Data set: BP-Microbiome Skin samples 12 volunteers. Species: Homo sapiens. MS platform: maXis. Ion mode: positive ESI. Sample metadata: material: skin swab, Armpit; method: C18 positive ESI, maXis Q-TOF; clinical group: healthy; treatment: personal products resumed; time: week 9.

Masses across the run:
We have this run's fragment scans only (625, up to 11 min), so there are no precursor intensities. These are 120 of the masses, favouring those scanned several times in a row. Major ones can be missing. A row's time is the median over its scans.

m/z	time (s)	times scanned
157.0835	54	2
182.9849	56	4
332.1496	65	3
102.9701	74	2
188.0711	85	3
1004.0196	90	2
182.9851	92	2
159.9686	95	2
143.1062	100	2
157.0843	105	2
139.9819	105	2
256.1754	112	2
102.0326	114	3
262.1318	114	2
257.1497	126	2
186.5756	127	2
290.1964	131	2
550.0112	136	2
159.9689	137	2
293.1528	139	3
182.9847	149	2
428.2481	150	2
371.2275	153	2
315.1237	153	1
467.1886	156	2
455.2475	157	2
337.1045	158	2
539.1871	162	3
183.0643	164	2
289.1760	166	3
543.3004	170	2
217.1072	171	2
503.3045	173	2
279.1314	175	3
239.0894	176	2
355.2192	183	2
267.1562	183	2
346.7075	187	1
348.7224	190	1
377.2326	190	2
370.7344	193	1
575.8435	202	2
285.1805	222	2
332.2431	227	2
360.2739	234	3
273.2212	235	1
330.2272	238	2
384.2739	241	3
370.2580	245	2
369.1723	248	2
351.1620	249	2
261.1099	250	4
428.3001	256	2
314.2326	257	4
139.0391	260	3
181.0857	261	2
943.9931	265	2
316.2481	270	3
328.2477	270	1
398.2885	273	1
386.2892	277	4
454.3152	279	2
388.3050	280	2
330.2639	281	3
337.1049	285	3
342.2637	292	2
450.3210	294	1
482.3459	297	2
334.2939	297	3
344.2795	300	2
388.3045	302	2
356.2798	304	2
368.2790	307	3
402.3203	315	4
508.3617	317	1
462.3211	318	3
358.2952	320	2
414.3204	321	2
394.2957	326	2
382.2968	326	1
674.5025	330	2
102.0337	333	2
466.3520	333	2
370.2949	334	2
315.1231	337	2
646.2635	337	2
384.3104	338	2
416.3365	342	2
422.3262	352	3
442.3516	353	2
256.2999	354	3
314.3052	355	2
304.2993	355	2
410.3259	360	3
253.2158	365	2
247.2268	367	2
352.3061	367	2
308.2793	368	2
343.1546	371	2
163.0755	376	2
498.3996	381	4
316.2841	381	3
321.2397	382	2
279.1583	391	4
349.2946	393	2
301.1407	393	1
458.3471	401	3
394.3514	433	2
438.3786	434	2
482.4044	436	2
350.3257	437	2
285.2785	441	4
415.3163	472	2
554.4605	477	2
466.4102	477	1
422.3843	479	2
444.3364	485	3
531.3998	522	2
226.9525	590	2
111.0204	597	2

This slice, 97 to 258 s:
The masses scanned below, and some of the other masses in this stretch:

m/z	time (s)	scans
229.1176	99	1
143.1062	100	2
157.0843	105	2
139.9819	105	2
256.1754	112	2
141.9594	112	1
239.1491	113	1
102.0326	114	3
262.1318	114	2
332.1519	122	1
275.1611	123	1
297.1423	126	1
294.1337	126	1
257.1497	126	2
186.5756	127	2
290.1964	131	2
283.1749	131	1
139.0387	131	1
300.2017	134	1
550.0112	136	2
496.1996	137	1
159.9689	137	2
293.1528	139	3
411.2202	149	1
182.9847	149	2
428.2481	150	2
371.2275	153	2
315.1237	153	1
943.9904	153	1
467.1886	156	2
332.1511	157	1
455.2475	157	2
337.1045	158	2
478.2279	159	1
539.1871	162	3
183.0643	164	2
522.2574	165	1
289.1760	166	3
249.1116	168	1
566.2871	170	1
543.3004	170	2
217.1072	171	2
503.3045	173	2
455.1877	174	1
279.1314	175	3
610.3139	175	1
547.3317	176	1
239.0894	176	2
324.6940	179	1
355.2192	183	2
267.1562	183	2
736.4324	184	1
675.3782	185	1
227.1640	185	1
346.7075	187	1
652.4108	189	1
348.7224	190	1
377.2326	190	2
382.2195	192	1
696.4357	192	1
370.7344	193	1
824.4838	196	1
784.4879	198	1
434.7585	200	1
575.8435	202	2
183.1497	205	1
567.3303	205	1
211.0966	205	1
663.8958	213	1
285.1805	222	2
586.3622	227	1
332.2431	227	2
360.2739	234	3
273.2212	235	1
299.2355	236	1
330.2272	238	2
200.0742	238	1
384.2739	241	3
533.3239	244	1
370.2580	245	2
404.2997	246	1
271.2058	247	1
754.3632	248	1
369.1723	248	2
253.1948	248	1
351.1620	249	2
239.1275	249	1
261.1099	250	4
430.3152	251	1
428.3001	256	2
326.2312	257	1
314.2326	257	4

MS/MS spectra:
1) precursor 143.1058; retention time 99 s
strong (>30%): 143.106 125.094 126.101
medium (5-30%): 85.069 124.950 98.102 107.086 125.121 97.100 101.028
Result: Composition C8H15O2+; not identified further. A better scan would help confirm this.

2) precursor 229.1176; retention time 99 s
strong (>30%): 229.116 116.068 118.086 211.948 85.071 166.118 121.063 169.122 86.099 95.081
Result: Composition C10H17N2O4+; not identified further. A better scan would help confirm this. Some main peaks are unassigned, so the spectrum may be mixed.

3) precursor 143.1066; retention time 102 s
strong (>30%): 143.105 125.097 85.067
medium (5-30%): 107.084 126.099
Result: Ion C8H15O2+, likely [M+H]+ of C8H14O2; structure open. Estimated probability 0.92.
Candidates for C8H14O2 [M+H]+, with the chance of each:
- 6-ethyl-3-methyl-3,4-dihydro-2H-pyran-2-ol, CCC1=CCC(C)C(O)O1 10%
- 1-(5-methyloxolan-2-yl)propan-2-one, CC(=O)CC1CCC(C)O1 5%
- 3-ethyl-6-methyl-2,5-dioxabicyclo[2.2.1]heptane, CCC1OC2CC1OC2C 5%
- other 80%
Fragment ions:
- 107.084: C8H11+
- 125.097: C8H13O+
- 143.105: precursor

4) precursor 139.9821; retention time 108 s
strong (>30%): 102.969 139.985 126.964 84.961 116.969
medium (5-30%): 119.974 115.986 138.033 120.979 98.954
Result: Likely inorganic or metal-containing ion. A better scan would help confirm this. Estimated probability 0.75.

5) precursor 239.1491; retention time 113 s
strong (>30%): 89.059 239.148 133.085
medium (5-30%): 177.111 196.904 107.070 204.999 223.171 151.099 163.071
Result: Ion C10H23O6+, likely [M+H]+ of C10H22O6; structure open. Estimated probability 0.93.
Candidates for C10H22O6 [M+H]+, with the chance of each:
- pentaethylene glycol, OCCOCCOCCOCCOCCO 41%
- other 59%
Fragment ions:
- 89.059: C4H9O2+
- 107.070: C4H11O3+
- 133.085: C6H13O3+
- 177.111: C8H17O4+
- 239.148: precursor

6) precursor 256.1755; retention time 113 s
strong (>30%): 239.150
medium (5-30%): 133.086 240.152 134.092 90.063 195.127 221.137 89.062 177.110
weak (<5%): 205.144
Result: Comes out with scan 5, and the two masses fit one molecule, C10H22O6, as [M+H]+ there and [M+NH4]+ here. [M+NH4]+ of C10H22O6, probably pentaethylene glycol, OCCOCCOCCOCCOCCO. A better scan would help confirm this. Estimated probability 0.82.
Candidates for C10H22O6 [M+NH4]+, with the chance of each:
- pentaethylene glycol, OCCOCCOCCOCCOCCO 82%
- other 18%
Fragment ions:
- 133.086: C6H13O3+ (piece *CCOCCOCCO)
- 177.110: C8H17O4+ (piece *CCOCCOCCOCCO)
- 221.137: C10H21O5+
- 239.150: C10H23O6+

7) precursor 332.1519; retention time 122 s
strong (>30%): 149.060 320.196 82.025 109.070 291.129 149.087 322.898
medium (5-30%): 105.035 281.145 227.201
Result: Ion formula probably C18H22NO5+. A better scan would help confirm this. Some main peaks are unassigned, so the spectrum may be mixed.

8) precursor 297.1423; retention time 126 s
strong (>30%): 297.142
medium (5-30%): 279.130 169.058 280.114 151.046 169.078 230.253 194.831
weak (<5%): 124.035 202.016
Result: Composition C12H22N2NaO5+; not identified further.

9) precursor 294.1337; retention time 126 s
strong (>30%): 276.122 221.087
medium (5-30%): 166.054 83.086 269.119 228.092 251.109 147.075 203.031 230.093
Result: Ion C15H20NO5+, likely [M+H]+ of C15H19NO5; structure open. Some main peaks are unassigned, so the spectrum may be mixed.

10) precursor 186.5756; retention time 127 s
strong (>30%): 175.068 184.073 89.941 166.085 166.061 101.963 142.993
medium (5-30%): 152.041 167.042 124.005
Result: Unassigned.

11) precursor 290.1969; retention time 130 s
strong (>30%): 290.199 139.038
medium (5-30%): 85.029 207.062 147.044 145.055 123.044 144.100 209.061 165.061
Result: Level 3: CAR 7:0;O | C14H27NO5 | [M+H]+.
Fragment ions:
- 85.029: C4H5O2+
- 123.044: C7H7O2+
- 139.038: C7H7O3+
- 147.044: C9H7O2+
- 290.199: precursor

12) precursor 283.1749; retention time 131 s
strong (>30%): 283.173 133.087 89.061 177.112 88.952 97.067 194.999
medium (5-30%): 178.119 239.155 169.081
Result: Composition C12H27O7+; not identified further.

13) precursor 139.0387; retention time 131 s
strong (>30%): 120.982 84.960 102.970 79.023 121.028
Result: Ion C7H7O3+, likely [M+H]+ of C7H6O3; structure open. Some main peaks are unassigned, so the spectrum may be mixed.

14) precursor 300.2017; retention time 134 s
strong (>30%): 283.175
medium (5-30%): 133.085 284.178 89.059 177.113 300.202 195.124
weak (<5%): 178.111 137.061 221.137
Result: Ion formula probably C12H30NO7+. Another ion of the same compound would help confirm this. Estimated probability 0.86.
Fragment ions:
- 89.059: C4H9O2+
- 133.085: C6H13O3+
- 195.124: C8H19O5+
- 283.175: C12H27O7+
- 300.202: precursor

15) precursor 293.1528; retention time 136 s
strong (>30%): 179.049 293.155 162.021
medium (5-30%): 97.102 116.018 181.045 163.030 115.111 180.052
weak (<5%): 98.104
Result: [M+H]+ of C12H24N2O4S; probably S-(1-hydroxy-3-methylhexan-3-yl)-cysteinylglycine, CCCC(C)(CCO)SCC(N)C(=O)NCC(=O)O or a near isomer. Estimated probability 0.72. Class: Carboxylic acids and derivatives.
Fragment ions:
- 97.102: C7H13+
- 115.111: C7H15O+
- 162.021: C5H8NO3S+
- 179.049: C5H11N2O3S+
- 293.155: precursor

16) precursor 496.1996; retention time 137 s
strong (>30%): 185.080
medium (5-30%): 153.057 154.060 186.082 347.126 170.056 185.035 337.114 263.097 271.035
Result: Ion formula probably C20H34NO13+. Estimated probability 0.63. Class: Organooxygen compounds.
Fragment ions:
- 185.080: C9H13O4+
- 337.114: C13H21O10+

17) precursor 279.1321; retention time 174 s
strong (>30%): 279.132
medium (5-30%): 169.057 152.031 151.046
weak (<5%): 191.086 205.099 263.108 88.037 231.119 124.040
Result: Ion C12H20N2NaO4+, likely [M+Na]+ of C12H20N2O4; structure open. Estimated probability 0.92. Class: Carboxylic acids and derivatives. Another ion of the same compound would help confirm this.
Fragment ions:
- 124.040: C6H6NO2+
- 151.046: C5H8N2NaO2+
- 152.031: C5H7NNaO3+
- 169.057: C5H10N2NaO3+
- 205.099: C11H13N2O2+
- 279.132: precursor

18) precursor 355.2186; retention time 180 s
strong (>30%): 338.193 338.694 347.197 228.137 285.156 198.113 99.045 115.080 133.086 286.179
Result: Precursor loses NH3 to 338.193. By mass alone: 99.045 C5H7O2+.

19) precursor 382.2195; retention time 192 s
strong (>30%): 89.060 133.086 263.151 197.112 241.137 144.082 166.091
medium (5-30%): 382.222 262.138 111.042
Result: By mass alone: 89.060 C4H9O2+. Often a marker: 89.060 (polyethylene glycol unit); isomers are possible.

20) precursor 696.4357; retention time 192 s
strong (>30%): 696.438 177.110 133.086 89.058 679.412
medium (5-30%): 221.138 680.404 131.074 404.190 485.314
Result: Ion formula probably C30H66NO16+.

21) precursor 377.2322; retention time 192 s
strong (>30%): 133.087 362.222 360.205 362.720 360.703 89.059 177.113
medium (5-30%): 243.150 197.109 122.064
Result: Ion formula probably C22H33O5+. The call may need more than this one scan. Some main peaks are unassigned, so the spectrum may be mixed.

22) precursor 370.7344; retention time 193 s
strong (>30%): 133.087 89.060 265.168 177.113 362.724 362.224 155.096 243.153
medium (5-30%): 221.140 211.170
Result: By mass alone: 89.060 C4H9O2+. Often a marker: 89.060 (polyethylene glycol unit); isomers are possible.

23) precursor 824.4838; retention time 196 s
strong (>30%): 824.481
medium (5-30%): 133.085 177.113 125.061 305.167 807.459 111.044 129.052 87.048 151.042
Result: Precursor loses NH3 to 807.459. By mass alone: 125.061 C7H9O2+.

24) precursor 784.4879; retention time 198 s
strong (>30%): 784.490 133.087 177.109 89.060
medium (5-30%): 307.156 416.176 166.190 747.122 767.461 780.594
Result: Ion formula probably C34H74NO18+. A better scan would help confirm this. Some main peaks are unassigned, so the spectrum may be mixed.

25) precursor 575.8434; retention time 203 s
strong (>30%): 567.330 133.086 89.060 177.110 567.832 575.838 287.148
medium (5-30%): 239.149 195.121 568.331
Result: By mass alone: 89.060 C4H9O2+. Often a marker: 89.060 (polyethylene glycol unit); isomers are possible.

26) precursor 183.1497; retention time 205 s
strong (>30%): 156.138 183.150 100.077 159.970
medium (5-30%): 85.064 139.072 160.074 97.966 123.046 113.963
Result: Ion C10H19N2O+, likely [M+H]+ of C10H18N2O; structure open. A better scan would help confirm this. Estimated probability 0.86.
Fragment ions:
- 85.064: C5H9O+
- 100.077: C5H10NO+
- 156.138: C9H18NO+
- 183.150: precursor

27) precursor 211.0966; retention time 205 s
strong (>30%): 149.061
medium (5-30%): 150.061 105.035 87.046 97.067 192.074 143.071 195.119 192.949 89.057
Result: Tentatively 2-(2-Hydroxyethoxy)ethyl benzoate, O=C(OCCOCCO)c1ccccc1 (C11H14O4, [M+H]+). Estimated probability 0.58. Class: Benzene and substituted derivatives. A better scan would help confirm this.
Candidates for C11H14O4 [M+H]+, with the chance of each:
- 2-(2-Hydroxyethoxy)ethyl benzoate, O=C(OCCOCCO)c1ccccc1 58%
- other 42%
Fragment ions:
- 105.035: C7H5O+
- 143.071: C7H11O3+
- 149.061: C9H9O2+

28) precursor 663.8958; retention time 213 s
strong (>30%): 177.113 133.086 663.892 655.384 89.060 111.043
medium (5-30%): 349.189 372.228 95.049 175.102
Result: By mass alone: 89.060 C4H9O2+. Often a marker: 89.060 (polyethylene glycol unit); isomers are possible.

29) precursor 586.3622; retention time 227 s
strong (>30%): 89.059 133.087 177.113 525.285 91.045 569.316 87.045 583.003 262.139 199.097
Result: By mass alone: 89.059 C4H9O2+, 87.045 C4H7O2+. Often a marker: 89.059 (polyethylene glycol unit); isomers are possible.

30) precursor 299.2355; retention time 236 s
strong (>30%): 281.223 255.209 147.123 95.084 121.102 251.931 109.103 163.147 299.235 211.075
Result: Precursor loses H2O to 281.223. By mass alone: 121.102 C9H13+.

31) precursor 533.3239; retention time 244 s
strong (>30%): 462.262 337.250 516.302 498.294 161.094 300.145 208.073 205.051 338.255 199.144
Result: [M+NH4]+ of C26H45NO7S; a weak lead is Taurocholic acid, CC(CCC(=O)NCCS(=O)(=O)O)C1CCC2C3C(O)CC4CC(O)CCC4(C)C3CC(O)C12C or something close to it. Estimated probability 0.58.
Fragment ions:
- 199.144: C10H19N2O2+
- 205.051: C11H9O4+
- 338.255: C16H36NO6+
- 516.302: C26H46NO7S+

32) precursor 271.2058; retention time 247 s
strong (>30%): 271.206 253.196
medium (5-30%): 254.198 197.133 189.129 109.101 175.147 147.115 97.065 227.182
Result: Composition C19H27O+; not identified further. Estimated probability 0.99. Class: Steroids and steroid derivatives.
Candidates, with the chance of each:
- CC12CCC3C(=CC=C4CCCCC43C)C1CCC2=O as [M+H]+ 29%
- Dehydroepiandrosterone, CC12CCC3C(CC=C4CC(O)CCC43C)C1CCC2=O as [M+H-H2O]+ 5%
- other 66%
Fragment ions:
- 97.065: C6H9O+
- 109.101: C8H13+
- 175.147: C13H19+
- 197.133: C15H17+
- 253.196: C19H25+
- 271.206: precursor

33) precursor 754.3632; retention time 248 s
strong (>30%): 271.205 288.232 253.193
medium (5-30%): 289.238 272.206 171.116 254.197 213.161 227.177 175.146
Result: Ion C38H60NO10S2+, likely [2M+NH4]+ of C19H28O5S; structure open. Estimated probability 0.77. Class: Steroids and steroid derivatives. Another ion of the same compound would help confirm this.
Fragment ions:
- 171.116: C13H15+
- 175.146: C13H19+
- 227.177: C17H23+
- 253.193: C19H25+
- 271.205: C19H27O+
- 288.232: C19H30NO+

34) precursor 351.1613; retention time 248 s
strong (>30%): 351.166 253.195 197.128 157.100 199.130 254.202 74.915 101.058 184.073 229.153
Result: Appears at about the same time as scan 33, and the two masses fit one molecule, C19H28O5S, as [2M+NH4]+ there and [M+H-H2O]+ here. Going by this scan only: Not annotated.

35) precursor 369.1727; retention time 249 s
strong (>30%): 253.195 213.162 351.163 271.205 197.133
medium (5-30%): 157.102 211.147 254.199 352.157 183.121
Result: Elutes with scan 33, and the two masses fit one molecule, C19H28O5S, as [2M+NH4]+ there and [M+H]+ here. Tentative: dehydroepiandrosterone sulfate (C19H28O5S, [M+H]+), CC12CCC3C(CC=C4CC(OS(=O)(=O)O)CCC43C)C1CCC2=O, or a close isomer. Class: Lipids and lipid-like molecules / Steroids and steroid derivatives.
Fragment ions:
- 157.102: C12H13+
- 183.121: C11H19S+
- 197.133: C15H17+
- 211.147: C16H19+
- 213.162: C16H21+
- 271.205: C19H27O+
- 351.163: C19H27O4S+

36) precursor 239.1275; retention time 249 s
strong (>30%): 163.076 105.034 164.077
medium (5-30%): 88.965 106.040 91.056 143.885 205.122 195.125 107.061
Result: Ion C13H19O4+, likely [M+H]+ of C13H18O4; structure open. Estimated probability 0.93. Class: Benzene and substituted derivatives. A better scan would help confirm this.
Fragment ions:
- 105.034: C7H5O+
- 163.076: C10H11O2+

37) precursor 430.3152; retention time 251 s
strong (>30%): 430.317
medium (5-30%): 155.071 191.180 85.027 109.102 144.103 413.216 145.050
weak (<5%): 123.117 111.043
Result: Lipid: CAR 16:1;O2 (C23H43NO6, [M+H]+).
Fragment ions:
- 85.027: C4H5O2+
- 109.102: C8H13+
- 111.043: C6H7O2+
- 123.117: C9H15+
- 144.103: C7H14NO2+
- 145.050: C6H9O4+
- 155.071: C8H11O3+
- 191.180: C14H23+
- 430.317: precursor

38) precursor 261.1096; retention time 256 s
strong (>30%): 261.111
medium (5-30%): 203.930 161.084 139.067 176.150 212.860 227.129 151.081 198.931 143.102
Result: Appears at about the same time as scan 36, and together they fit one molecule, C13H18O4, as [M+H]+ there and [M+Na]+ here. That would make the ion C13H18NaO4+.

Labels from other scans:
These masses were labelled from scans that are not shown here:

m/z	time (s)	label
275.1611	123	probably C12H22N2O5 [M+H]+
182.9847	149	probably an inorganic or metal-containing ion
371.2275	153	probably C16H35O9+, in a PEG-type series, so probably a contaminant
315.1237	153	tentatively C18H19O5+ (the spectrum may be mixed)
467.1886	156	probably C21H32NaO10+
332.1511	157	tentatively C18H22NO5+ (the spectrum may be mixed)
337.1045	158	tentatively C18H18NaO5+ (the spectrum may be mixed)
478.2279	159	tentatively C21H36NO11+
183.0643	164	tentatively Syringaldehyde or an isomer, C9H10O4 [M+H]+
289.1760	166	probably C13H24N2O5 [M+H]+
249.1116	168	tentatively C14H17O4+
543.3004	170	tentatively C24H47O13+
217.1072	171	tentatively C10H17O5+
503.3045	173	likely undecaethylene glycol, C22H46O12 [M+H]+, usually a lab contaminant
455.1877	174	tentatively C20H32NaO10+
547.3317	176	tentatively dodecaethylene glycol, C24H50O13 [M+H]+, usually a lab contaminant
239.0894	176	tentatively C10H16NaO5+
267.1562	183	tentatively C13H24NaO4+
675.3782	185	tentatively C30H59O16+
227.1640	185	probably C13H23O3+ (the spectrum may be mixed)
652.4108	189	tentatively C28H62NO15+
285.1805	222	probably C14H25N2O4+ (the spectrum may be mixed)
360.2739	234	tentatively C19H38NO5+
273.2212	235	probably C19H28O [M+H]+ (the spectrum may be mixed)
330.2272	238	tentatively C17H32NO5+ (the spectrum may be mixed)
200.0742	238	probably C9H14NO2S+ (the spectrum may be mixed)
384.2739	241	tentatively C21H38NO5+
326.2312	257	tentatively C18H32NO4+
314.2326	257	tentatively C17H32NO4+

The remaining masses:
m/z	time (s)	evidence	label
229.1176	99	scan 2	probably C10H17N2O4+ (the spectrum may be mixed)
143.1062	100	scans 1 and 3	probably C8H14O2 [M+H]+
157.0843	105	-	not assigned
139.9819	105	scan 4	probably an inorganic or metal-containing ion
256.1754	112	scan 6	likely pentaethylene glycol, C10H22O6 [M+NH4]+, usually a lab contaminant
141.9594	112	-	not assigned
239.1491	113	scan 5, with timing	probably [M+H]+ of the molecule that gives 256.1754 (likely pentaethylene glycol), usually a lab contaminant
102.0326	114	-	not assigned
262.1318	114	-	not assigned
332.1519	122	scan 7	tentatively C18H22NO5+ (the spectrum may be mixed)
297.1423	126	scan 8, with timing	probably [M+Na]+ of the molecule that gives 275.1611 (C12H22N2O5)
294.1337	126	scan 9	probably C15H19NO5 [M+H]+ (the spectrum may be mixed)
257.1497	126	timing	probably [M+H-H2O]+ of the molecule that gives 275.1611 (C12H22N2O5)
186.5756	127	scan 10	not assigned
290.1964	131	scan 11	CAR 7:0;O, C14H27NO5 [M+H]+
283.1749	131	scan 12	probably C12H27O7+, in a PEG-type series, so probably a contaminant
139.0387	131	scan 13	probably C7H6O3 [M+H]+ (the spectrum may be mixed)
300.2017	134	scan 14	tentatively C12H30NO7+
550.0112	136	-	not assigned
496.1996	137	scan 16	tentatively C20H34NO13+
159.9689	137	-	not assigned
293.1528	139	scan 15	likely S-(1-hydroxy-3-methylhexan-3-yl)-cysteinylglycine or an isomer, C12H24N2O4S [M+H]+
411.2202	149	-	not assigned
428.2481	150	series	likely a PEG-type polymer or detergent, one of a series with steps of C2H4O
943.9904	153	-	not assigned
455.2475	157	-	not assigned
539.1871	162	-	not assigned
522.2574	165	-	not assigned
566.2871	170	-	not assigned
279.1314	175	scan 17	probably C12H20N2O4 [M+Na]+
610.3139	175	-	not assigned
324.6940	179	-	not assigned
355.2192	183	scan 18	not assigned
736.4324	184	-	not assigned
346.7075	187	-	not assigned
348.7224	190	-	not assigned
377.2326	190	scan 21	tentatively C22H33O5+ (the spectrum may be mixed)
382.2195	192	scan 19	not assigned
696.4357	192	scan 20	tentatively C30H66NO16+
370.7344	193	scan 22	not assigned
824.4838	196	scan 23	not assigned
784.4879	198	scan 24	tentatively C34H74NO18+ (the spectrum may be mixed)
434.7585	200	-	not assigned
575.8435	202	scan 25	not assigned
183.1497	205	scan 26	probably C10H18N2O [M+H]+
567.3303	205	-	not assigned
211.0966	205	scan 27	tentatively 2-(2-Hydroxyethoxy)ethyl benzoate, C11H14O4 [M+H]+, usually a lab contaminant
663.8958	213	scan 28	not assigned
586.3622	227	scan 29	not assigned
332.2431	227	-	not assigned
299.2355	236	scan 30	not assigned
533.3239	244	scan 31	tentatively Taurocholic acid or an isomer, C26H45NO7S [M+NH4]+
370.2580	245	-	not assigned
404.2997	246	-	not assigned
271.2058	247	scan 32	C19H27O+
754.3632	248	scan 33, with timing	probably [2M+NH4]+ of the molecule that gives 369.1723 (tentatively dehydroepiandrosterone sulfate or an isomer)
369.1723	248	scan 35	tentatively dehydroepiandrosterone sulfate or an isomer, C19H28O5S [M+H]+
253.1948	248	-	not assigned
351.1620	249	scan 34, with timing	probably [M+H-H2O]+ of the molecule that gives 369.1723 (tentatively dehydroepiandrosterone sulfate or an isomer)
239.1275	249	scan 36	probably C13H18O4 [M+H]+
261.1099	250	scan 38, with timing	probably [M+Na]+ of the molecule that gives 239.1275 (C13H18O4)
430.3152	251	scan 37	CAR 16:1;O2, C23H43NO6 [M+H]+
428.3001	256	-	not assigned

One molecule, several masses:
- At 112 s, 2 masses probably come from one molecule, likely pentaethylene glycol (C10H22O6), usually a lab contaminant: 256.1754 [M+NH4]+ and 239.1491 [M+H]+.
- At 123 s, 3 masses probably come from one molecule, C12H22N2O5: 275.1611 [M+H]+, 297.1423 [M+Na]+ and 257.1497 [M+H-H2O]+.
- At 248 s, 3 masses probably come from one molecule, tentatively dehydroepiandrosterone sulfate or an isomer (C19H28O5S): 369.1723 [M+H]+, 351.1620 [M+H-H2O]+ and 754.3632 [2M+NH4]+.
- At 249 s, 2 masses probably come from one molecule, C13H18O4: 239.1275 [M+H]+ and 261.1099 [M+Na]+.